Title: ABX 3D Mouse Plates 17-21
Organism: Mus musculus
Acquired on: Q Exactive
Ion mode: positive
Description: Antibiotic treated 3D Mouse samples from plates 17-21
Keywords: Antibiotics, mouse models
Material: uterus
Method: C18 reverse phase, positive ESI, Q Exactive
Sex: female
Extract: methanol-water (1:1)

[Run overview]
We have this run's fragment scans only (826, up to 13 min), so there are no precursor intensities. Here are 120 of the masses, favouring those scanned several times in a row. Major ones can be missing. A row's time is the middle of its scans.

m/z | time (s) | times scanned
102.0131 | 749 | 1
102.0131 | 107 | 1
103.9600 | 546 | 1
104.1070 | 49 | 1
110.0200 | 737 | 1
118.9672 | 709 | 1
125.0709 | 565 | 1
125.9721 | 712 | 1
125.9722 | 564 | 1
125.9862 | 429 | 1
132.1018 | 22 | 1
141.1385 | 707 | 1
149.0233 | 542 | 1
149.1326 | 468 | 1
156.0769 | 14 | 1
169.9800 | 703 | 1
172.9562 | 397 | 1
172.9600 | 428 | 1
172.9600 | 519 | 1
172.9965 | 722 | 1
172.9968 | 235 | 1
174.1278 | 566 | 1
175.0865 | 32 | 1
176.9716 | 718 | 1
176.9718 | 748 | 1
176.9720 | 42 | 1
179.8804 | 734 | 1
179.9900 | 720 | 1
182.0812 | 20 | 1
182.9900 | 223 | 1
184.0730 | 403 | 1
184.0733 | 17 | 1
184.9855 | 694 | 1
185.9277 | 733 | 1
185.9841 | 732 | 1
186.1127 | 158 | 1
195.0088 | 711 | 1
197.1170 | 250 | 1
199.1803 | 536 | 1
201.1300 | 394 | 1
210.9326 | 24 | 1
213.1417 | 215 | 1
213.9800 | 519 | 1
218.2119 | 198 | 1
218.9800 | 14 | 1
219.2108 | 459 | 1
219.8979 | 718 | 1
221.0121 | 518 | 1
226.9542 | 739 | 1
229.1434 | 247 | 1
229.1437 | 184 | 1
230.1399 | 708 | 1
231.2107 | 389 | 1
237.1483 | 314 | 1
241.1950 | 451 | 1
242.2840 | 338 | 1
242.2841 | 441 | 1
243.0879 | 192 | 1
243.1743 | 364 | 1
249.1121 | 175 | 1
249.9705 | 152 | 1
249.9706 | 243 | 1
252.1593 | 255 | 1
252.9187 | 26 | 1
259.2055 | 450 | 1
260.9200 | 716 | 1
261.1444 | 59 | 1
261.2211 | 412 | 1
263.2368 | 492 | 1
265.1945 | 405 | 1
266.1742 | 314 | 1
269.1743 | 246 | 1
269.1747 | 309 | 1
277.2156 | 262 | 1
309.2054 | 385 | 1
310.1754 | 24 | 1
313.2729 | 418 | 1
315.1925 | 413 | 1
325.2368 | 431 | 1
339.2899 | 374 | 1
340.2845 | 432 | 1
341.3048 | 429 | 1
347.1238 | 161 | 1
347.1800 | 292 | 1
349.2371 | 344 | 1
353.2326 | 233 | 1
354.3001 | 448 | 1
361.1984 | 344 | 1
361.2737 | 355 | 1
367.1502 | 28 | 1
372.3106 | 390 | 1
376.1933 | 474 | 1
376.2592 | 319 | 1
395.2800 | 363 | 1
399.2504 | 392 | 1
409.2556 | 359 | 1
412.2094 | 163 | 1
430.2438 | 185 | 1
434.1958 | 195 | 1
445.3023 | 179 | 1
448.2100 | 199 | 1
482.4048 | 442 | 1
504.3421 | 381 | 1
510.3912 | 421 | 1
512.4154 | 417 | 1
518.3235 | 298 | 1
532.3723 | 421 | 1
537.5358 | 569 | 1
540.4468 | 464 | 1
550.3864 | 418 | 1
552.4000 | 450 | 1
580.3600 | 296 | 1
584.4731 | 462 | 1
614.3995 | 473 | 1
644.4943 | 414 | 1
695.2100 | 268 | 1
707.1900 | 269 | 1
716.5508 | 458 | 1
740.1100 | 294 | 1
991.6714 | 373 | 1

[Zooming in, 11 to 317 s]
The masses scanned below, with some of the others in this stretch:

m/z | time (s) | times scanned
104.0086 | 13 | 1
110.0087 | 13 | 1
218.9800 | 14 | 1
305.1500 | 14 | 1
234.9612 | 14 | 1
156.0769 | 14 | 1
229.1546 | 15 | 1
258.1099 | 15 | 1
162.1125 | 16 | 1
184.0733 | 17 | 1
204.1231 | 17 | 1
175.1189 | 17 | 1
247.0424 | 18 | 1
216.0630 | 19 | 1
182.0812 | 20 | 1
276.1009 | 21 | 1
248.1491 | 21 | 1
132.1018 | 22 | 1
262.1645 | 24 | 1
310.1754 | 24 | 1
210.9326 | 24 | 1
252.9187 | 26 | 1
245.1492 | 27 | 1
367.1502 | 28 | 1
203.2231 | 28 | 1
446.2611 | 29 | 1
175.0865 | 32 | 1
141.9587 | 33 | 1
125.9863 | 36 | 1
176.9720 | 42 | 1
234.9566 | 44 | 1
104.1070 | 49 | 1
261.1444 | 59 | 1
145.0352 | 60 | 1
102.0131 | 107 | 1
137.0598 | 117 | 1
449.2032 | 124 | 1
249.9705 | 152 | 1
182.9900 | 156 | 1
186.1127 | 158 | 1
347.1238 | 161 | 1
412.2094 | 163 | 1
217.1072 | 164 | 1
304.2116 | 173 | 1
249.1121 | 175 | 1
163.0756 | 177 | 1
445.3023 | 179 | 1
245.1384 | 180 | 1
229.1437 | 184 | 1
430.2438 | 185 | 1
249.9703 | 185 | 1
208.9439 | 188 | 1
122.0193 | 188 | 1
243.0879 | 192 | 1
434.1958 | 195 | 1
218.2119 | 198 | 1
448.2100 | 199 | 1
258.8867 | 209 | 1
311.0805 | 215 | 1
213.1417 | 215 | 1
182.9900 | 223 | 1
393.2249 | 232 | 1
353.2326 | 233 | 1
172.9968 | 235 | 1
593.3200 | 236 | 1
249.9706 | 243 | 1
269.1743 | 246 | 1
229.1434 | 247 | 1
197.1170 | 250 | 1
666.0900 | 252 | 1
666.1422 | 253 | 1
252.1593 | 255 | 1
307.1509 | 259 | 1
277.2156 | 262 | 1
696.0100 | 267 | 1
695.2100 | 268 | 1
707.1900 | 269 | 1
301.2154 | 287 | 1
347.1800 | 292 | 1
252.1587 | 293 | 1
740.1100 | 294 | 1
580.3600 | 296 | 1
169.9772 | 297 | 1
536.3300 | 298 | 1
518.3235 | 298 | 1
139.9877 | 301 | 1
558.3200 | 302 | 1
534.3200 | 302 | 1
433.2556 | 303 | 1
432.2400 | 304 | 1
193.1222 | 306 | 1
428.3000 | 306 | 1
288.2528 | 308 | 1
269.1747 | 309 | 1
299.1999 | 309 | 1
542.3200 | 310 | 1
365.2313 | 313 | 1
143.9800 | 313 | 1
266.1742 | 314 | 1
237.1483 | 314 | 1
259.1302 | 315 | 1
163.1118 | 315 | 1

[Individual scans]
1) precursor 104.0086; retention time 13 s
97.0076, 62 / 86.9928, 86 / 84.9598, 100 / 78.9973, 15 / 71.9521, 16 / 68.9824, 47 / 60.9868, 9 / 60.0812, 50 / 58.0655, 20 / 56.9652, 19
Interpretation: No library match. No formula scored well.

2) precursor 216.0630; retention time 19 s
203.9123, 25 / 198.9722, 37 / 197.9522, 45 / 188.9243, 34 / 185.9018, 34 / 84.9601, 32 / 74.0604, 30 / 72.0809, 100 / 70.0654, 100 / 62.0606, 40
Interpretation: [M+H]+ of C5H14NO6P; best candidate, uncertain: glycerol-3-phosphoethanolamine, NCCOP(=O)(O)OCC(O)CO. This ion alone may not settle the call. (p = 0.54)

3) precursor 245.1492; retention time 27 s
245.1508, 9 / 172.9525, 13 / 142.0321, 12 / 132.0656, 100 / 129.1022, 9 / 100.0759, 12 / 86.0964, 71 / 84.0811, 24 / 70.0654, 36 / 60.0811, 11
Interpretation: Likely formula C11H20N2O4 ([M+H]+, ion C11H21N2O4+). (p = 0.98).
Candidates for C11H20N2O4 [M+H]+, with the chance of each: 27% CC(C)CC(N)C(=O)N1CC(O)CC1C(=O)O | 22% isoleucyl-hydroxyproline, CCC(C)C(N)C(=O)N1CC(O)CC1C(=O)O | 51% none of these

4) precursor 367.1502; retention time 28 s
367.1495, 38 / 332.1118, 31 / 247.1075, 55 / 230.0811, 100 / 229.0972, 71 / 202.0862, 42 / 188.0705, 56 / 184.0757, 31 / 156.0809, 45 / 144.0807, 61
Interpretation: Best formula C17H22N2O7 as [M+H]+; not identified further.

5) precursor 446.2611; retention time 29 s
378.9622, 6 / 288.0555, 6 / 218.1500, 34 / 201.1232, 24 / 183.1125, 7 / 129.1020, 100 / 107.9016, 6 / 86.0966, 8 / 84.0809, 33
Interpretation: Fragments: 218.1500 C9H20N3O3+, 201.1232 C9H17N2O3+, 183.1125 C9H15N2O2+, 129.1020 C6H13N2O+, 86.0966 C5H12N+, 84.0809 C5H10N+. Likely formula C19H35N5O7 ([M+H]+, ion C19H36N5O7+). (p = 0.99)

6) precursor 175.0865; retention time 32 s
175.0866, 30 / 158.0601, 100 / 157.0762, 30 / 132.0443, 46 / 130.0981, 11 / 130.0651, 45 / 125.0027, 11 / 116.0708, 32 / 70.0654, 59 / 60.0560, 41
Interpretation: Likely formula C10H10N2O ([M+H]+, ion C10H11N2O+). (p = 0.83)

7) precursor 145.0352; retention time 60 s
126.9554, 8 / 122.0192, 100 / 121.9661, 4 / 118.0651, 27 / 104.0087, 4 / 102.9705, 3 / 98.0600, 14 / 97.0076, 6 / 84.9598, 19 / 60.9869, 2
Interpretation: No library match. No formula scored well.

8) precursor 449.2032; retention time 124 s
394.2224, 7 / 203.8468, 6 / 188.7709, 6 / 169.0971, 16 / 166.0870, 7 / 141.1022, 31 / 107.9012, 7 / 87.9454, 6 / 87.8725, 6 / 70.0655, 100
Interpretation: Likely formula C21H28N4O7 ([M+H]+, ion C21H29N4O7+). (p = 0.97).
Candidates for C21H28N4O7 [M+H]+, with the chance of each: 15% CC(NC(=O)C1CCCN1)C(=O)NC(CC(=O)O)C(=O)NC(Cc1ccccc1)C(=O)O (in silico) | 9% CC(N)C(=O)N1CCCC1C(=O)NC(CC(=O)O)C(=O)NC(Cc1ccccc1)C(=O)O (in silico) | 76% none of these

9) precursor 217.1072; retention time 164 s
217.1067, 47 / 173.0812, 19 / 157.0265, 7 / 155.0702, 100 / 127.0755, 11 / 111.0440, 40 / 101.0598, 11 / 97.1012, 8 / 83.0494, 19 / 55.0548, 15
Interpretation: Composition C10H17O5+; not identified further. (p = 0.90)

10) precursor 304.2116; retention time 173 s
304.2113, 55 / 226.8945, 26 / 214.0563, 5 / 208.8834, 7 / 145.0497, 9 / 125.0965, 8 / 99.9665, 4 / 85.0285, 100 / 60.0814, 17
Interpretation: Fragments are those of a acylcarnitine. Mass fits CAR 8:0;O, C15H29NO5, as [M+H]+.

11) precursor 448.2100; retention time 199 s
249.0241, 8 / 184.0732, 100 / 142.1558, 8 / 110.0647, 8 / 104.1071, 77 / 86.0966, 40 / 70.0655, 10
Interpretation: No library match. No formula scored well. Low-mass fragments fit 104.1071 C5H14NO+, 86.0966 C5H12N+, 70.0655 C4H8N+.

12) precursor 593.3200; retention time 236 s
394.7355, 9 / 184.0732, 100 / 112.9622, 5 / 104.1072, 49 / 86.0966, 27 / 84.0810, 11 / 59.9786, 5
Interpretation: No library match. No formula scored well. Low-mass fragments fit 104.1072 C5H14NO+, 86.0966 C5H12N+, 84.0810 C5H10N+.

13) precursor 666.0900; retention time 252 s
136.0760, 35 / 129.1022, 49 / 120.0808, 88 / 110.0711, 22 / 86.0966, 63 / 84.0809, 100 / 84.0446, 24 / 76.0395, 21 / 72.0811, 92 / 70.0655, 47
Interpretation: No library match. No formula scored well. Low-mass fragments fit 129.1022 C6H13N2O+, 120.0808 C8H10N+, 86.0966 C5H12N+, 84.0809 C5H10N+, 72.0811 C4H10N+.

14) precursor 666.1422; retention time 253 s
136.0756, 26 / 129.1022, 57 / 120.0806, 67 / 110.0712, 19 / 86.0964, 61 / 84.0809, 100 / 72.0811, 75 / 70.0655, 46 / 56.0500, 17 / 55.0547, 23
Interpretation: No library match. No formula scored well. Low-mass fragments fit 129.1022 C6H13N2O+, 120.0806 C8H10N+, 86.0964 C5H12N+, 84.0809 C5H10N+, 72.0811 C4H10N+.

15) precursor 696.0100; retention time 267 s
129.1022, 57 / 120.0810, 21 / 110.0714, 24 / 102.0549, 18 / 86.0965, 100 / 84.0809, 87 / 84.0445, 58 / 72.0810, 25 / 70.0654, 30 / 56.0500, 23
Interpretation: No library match. No formula scored well. Low-mass fragments fit 129.1022 C6H13N2O+, 86.0965 C5H12N+, 84.0809 C5H10N+, 84.0445 C4H6NO+, 70.0654 C4H8N+.

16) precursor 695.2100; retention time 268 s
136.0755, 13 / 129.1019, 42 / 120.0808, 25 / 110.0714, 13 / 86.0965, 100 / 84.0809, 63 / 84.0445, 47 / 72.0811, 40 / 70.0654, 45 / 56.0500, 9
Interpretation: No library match. Tentative formulas, best first: C22H39N4O21+, score 0.28. Low-mass fragments fit 86.0965 C5H12N+, 84.0809 C5H10N+, 84.0445 C4H6NO+, 72.0811 C4H10N+, 70.0654 C4H8N+.

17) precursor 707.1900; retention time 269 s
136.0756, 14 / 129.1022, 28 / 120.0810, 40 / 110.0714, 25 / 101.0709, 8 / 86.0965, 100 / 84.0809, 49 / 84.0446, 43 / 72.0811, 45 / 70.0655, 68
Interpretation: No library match. No formula scored well. Low-mass fragments fit 86.0965 C5H12N+, 84.0809 C5H10N+, 84.0446 C4H6NO+, 72.0811 C4H10N+, 70.0655 C4H8N+.

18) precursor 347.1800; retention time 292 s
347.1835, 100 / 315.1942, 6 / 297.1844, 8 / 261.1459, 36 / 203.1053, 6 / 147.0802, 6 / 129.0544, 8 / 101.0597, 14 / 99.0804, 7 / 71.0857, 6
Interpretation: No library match. No formula scored well. Low-mass fragments fit 129.0544 C6H9O3+, 101.0597 C5H9O2+, 99.0804 C6H11O+, 71.0857 C5H11+.

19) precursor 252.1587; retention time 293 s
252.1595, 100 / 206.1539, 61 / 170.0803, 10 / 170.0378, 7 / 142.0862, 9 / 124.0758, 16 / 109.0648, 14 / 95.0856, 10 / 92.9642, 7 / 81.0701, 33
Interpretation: Tentative composition C14H22NO3+. (p = 0.62).
Candidates for C14H21NO3 [M+H]+, with the chance of each: 10% 14-hydroxy-14-azadispiro[5.1.58.26]pentadecane-7,15-dione, O=C1N(O)C2(CCCCC2)C(=O)C12CCCCC2 | 90% none of these

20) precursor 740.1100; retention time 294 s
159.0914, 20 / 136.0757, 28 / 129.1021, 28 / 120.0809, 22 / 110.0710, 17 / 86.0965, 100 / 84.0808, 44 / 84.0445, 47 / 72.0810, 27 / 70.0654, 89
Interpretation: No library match. No formula scored well. Low-mass fragments fit 136.0757 C8H10NO+, 86.0965 C5H12N+, 84.0808 C5H10N+, 84.0445 C4H6NO+, 70.0654 C4H8N+.

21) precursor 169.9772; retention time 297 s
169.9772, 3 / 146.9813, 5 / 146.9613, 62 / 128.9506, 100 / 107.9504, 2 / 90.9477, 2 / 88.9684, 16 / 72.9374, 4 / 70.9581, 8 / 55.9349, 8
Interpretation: Likely inorganic or metal-containing ion. (p = 0.80)

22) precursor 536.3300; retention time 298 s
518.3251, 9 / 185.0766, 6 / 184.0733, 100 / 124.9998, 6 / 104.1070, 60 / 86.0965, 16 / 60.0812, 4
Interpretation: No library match. No formula scored well. Low-mass fragments fit 104.1070 C5H14NO+, 86.0965 C5H12N+.

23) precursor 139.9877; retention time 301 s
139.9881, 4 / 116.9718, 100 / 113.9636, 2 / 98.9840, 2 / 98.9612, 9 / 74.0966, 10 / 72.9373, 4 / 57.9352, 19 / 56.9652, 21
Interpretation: Likely inorganic or metal-containing ion. (p = 0.80)

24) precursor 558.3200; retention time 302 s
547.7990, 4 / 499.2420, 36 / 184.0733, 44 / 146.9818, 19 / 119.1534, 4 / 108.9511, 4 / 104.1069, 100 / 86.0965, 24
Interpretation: Tentatively the lipid LPC 20:5;O (C28H48NO8P, [M+H]+). This scan alone may not settle the call. (p = 0.61)

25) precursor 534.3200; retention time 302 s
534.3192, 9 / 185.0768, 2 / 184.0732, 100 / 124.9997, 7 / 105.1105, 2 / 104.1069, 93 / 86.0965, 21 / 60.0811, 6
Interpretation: Likely the lipid PC 18:2 (C26H48NO8P, [M+H]+). (p = 0.88)

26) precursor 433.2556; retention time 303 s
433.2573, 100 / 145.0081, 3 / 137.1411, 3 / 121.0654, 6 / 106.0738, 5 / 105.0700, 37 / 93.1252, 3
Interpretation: Tentative composition C23H38NaO6+. This ion alone may not settle the call. (p = 0.75)

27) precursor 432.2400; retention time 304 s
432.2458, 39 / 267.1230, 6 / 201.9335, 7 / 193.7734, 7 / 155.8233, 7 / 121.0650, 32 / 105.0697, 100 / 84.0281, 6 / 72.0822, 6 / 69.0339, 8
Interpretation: Tentative composition C24H34NO6+. (p = 0.85)

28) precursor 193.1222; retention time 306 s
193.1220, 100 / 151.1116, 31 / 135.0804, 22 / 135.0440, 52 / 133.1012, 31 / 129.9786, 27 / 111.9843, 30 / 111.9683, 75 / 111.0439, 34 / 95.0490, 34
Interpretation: Assigned ions: 151.1116 C10H15O+, 135.0804 C9H11O+, 135.0440 C8H7O2+, 133.1012 C10H13+, 111.0439 C6H7O2+, 95.0490 C6H7O+. Composition C12H17O2+; not identified further. (p = 0.99)

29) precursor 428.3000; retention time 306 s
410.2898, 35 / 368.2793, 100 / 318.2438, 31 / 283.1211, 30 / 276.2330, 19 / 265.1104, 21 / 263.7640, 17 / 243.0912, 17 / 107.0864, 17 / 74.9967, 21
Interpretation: Tentative composition C23H42NO6+. (p = 0.88)

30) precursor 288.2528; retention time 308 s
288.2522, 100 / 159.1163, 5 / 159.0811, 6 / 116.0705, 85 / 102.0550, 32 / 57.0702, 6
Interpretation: Assigned product ions: 116.0705 C5H10NO2+, 102.0550 C4H8NO2+. [M+H]+ of C16H33NO3; a weak lead is 2-(dodecylamino)-3-hydroxybutanoic acid, CCCCCCCCCCCCNC(C(=O)O)C(C)O or something close to it. (p = 0.57) Likely class: Carboxylic acids and derivatives.

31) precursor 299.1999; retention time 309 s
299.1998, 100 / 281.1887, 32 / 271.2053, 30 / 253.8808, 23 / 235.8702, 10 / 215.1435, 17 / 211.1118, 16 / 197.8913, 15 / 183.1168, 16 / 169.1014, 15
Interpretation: [M+H-H2O]+ of C20H28O3; best candidate, uncertain: 15-deoxy-PGJ2, CCCCCC=CC=C1C(=O)C=CC1CC=CCCCC(=O)O. (p = 0.69).
Candidates for C20H28O3 [M+H-H2O]+, with the chance of each: 69% 15-deoxy-PGJ2, CCCCCC=CC=C1C(=O)C=CC1CC=CCCCC(=O)O | 7% 15-deoxy-Delta(12,14)-prostaglandin A2, CCCCCC=CC=C1C=CC(=O)C1CC=CCCCC(=O)O | 5% 8-deoxy-J2-IsoP, CCCCCC1C(=O)C=CC1=CC=CCC=CCCCC(=O)O | 4% CCCCCC1CC=C2C(=O)C=CC2CC=CCCCC(=O)O1 | 15% none of these

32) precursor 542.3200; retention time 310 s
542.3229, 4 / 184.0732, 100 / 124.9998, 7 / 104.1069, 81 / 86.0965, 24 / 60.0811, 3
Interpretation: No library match. Tentative formulas, best first: C26H50NNaO7P+, score 0.12. Low-mass fragments fit 104.1069 C5H14NO+, 86.0965 C5H12N+.

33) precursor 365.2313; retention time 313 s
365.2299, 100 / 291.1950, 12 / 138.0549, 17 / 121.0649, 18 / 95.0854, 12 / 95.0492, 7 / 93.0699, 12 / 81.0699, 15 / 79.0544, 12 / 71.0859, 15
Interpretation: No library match. No formula scored well. Low-mass fragments fit 138.0549 C7H8NO2+, 121.0649 C8H9O+, 81.0699 C6H9+, 79.0544 C6H7+, 71.0859 C5H11+.

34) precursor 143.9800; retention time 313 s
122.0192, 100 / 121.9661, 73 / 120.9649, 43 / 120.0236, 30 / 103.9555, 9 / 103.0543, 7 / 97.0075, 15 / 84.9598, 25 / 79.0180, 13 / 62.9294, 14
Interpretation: Likely inorganic or metal-containing ion. (p = 0.80)

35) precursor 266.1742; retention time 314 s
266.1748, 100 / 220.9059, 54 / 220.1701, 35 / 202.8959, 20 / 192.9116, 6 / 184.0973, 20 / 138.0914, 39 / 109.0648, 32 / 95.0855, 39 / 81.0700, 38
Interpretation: Composition C15H24NO3+; not identified further. (p = 0.99)

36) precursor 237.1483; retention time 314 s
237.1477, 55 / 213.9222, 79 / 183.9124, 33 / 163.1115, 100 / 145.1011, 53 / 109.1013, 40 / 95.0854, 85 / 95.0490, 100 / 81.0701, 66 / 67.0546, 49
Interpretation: Composition C14H21O3+; not identified further. (p = 1.00)

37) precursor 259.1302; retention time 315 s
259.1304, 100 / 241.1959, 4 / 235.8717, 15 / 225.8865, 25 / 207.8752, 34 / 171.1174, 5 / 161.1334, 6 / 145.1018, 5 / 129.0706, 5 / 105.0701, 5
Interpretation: Tentative composition C14H20NaO3+. This scan alone may not settle the call.

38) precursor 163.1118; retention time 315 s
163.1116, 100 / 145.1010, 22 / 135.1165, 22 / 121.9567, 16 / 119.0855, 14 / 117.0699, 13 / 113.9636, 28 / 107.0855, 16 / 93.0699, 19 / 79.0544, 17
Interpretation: Fragment formulas: 145.1010 C11H13+, 135.1165 C10H15+, 119.0855 C9H11+, 107.0855 C8H11+, 93.0699 C7H9+, 79.0544 C6H7+. Composition C11H15O+; not identified further. (p = 1.00)

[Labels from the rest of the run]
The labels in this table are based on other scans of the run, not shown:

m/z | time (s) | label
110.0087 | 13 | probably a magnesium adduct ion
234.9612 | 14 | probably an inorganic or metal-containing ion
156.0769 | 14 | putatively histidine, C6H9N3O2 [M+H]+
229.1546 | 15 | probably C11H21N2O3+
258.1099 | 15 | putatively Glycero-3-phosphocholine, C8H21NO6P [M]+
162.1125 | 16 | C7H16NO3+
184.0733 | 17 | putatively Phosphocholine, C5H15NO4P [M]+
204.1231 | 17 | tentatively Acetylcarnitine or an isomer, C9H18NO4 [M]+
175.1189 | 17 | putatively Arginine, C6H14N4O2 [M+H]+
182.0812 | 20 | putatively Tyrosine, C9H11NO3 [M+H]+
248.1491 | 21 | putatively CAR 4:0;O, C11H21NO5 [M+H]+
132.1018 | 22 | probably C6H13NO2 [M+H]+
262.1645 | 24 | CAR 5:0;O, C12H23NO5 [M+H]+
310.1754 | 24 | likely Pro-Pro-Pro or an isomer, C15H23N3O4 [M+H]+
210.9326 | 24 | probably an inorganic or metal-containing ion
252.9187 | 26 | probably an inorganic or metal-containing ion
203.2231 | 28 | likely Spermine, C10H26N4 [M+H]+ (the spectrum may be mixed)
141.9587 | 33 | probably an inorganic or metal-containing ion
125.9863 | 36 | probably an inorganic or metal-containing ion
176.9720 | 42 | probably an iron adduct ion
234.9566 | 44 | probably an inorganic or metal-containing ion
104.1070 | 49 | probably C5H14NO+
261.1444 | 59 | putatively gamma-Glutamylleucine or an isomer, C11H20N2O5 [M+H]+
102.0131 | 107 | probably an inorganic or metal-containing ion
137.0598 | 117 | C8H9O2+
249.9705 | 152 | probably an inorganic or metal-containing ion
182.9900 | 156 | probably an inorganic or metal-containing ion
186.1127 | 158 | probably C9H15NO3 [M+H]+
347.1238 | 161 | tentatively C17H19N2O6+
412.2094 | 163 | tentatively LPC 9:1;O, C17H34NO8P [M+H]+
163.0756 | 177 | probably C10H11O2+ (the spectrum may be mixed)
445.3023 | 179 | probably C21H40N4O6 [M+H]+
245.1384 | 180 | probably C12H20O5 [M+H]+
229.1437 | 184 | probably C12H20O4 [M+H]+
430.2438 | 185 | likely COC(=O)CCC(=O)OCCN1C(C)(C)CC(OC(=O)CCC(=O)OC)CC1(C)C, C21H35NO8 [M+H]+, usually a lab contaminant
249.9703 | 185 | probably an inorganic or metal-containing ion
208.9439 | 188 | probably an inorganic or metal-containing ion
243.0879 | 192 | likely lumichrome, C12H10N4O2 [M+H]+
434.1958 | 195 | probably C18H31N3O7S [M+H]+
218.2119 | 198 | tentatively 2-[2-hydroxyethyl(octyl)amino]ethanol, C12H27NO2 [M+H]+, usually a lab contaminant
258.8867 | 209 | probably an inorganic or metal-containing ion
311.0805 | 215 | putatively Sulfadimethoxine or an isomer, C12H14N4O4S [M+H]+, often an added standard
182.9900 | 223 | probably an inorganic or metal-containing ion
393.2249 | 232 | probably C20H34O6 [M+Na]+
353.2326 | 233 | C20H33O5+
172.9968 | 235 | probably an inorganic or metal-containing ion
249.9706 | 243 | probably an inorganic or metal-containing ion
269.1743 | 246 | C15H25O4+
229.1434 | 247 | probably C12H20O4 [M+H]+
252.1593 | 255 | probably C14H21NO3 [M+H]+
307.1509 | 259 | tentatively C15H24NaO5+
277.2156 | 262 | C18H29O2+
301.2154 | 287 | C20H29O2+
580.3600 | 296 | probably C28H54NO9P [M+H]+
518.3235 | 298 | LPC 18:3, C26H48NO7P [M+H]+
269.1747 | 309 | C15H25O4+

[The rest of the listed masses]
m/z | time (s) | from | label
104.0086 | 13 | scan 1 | unknown
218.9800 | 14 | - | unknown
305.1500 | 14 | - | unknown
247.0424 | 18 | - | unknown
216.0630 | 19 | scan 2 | tentatively glycerol-3-phosphoethanolamine, C5H14NO6P [M+H]+
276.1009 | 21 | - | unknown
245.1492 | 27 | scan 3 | probably C11H20N2O4 [M+H]+
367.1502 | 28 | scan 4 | probably C17H22N2O7 [M+H]+
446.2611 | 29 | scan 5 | probably C19H35N5O7 [M+H]+
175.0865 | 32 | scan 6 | probably C10H10N2O [M+H]+
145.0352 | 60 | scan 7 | unknown
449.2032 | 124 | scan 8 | probably C21H28N4O7 [M+H]+
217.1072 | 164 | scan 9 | C10H17O5+
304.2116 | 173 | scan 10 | CAR 8:0;O, C15H29NO5 [M+H]+
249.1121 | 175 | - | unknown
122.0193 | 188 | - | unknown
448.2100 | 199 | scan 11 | unknown
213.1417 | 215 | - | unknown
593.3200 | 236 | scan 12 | unknown
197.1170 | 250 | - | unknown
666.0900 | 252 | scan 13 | unknown
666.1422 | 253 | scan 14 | unknown
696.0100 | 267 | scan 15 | unknown
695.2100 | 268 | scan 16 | unknown
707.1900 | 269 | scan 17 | unknown
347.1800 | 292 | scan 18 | unknown
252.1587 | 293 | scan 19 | tentatively C14H22NO3+
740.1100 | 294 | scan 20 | unknown
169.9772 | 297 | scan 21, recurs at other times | probably an inorganic or metal-containing ion (perhaps background, or a peak's tail)
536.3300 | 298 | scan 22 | unknown
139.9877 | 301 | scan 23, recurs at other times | probably an inorganic or metal-containing ion (perhaps background, or a peak's tail)
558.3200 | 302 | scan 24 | tentatively LPC 20:5;O, C28H48NO8P [M+H]+
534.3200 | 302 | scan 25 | likely PC 18:2, C26H48NO8P [M+H]+
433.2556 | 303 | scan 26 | tentatively C23H38NaO6+
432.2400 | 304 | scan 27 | tentatively C24H34NO6+
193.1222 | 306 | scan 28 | C12H17O2+
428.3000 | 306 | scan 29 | tentatively C23H42NO6+
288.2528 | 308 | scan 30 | tentatively 2-(dodecylamino)-3-hydroxybutanoic acid or an isomer, C16H33NO3 [M+H]+
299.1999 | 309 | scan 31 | tentatively 15-deoxy-PGJ2, C20H28O3 [M+H-H2O]+
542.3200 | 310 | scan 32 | unknown
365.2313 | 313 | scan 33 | unknown
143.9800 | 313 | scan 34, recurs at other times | probably an inorganic or metal-containing ion (perhaps background, or a peak's tail)
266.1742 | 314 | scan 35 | C15H24NO3+
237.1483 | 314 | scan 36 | C14H21O3+
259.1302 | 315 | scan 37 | tentatively C14H20NaO3+
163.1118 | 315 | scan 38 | C11H15O+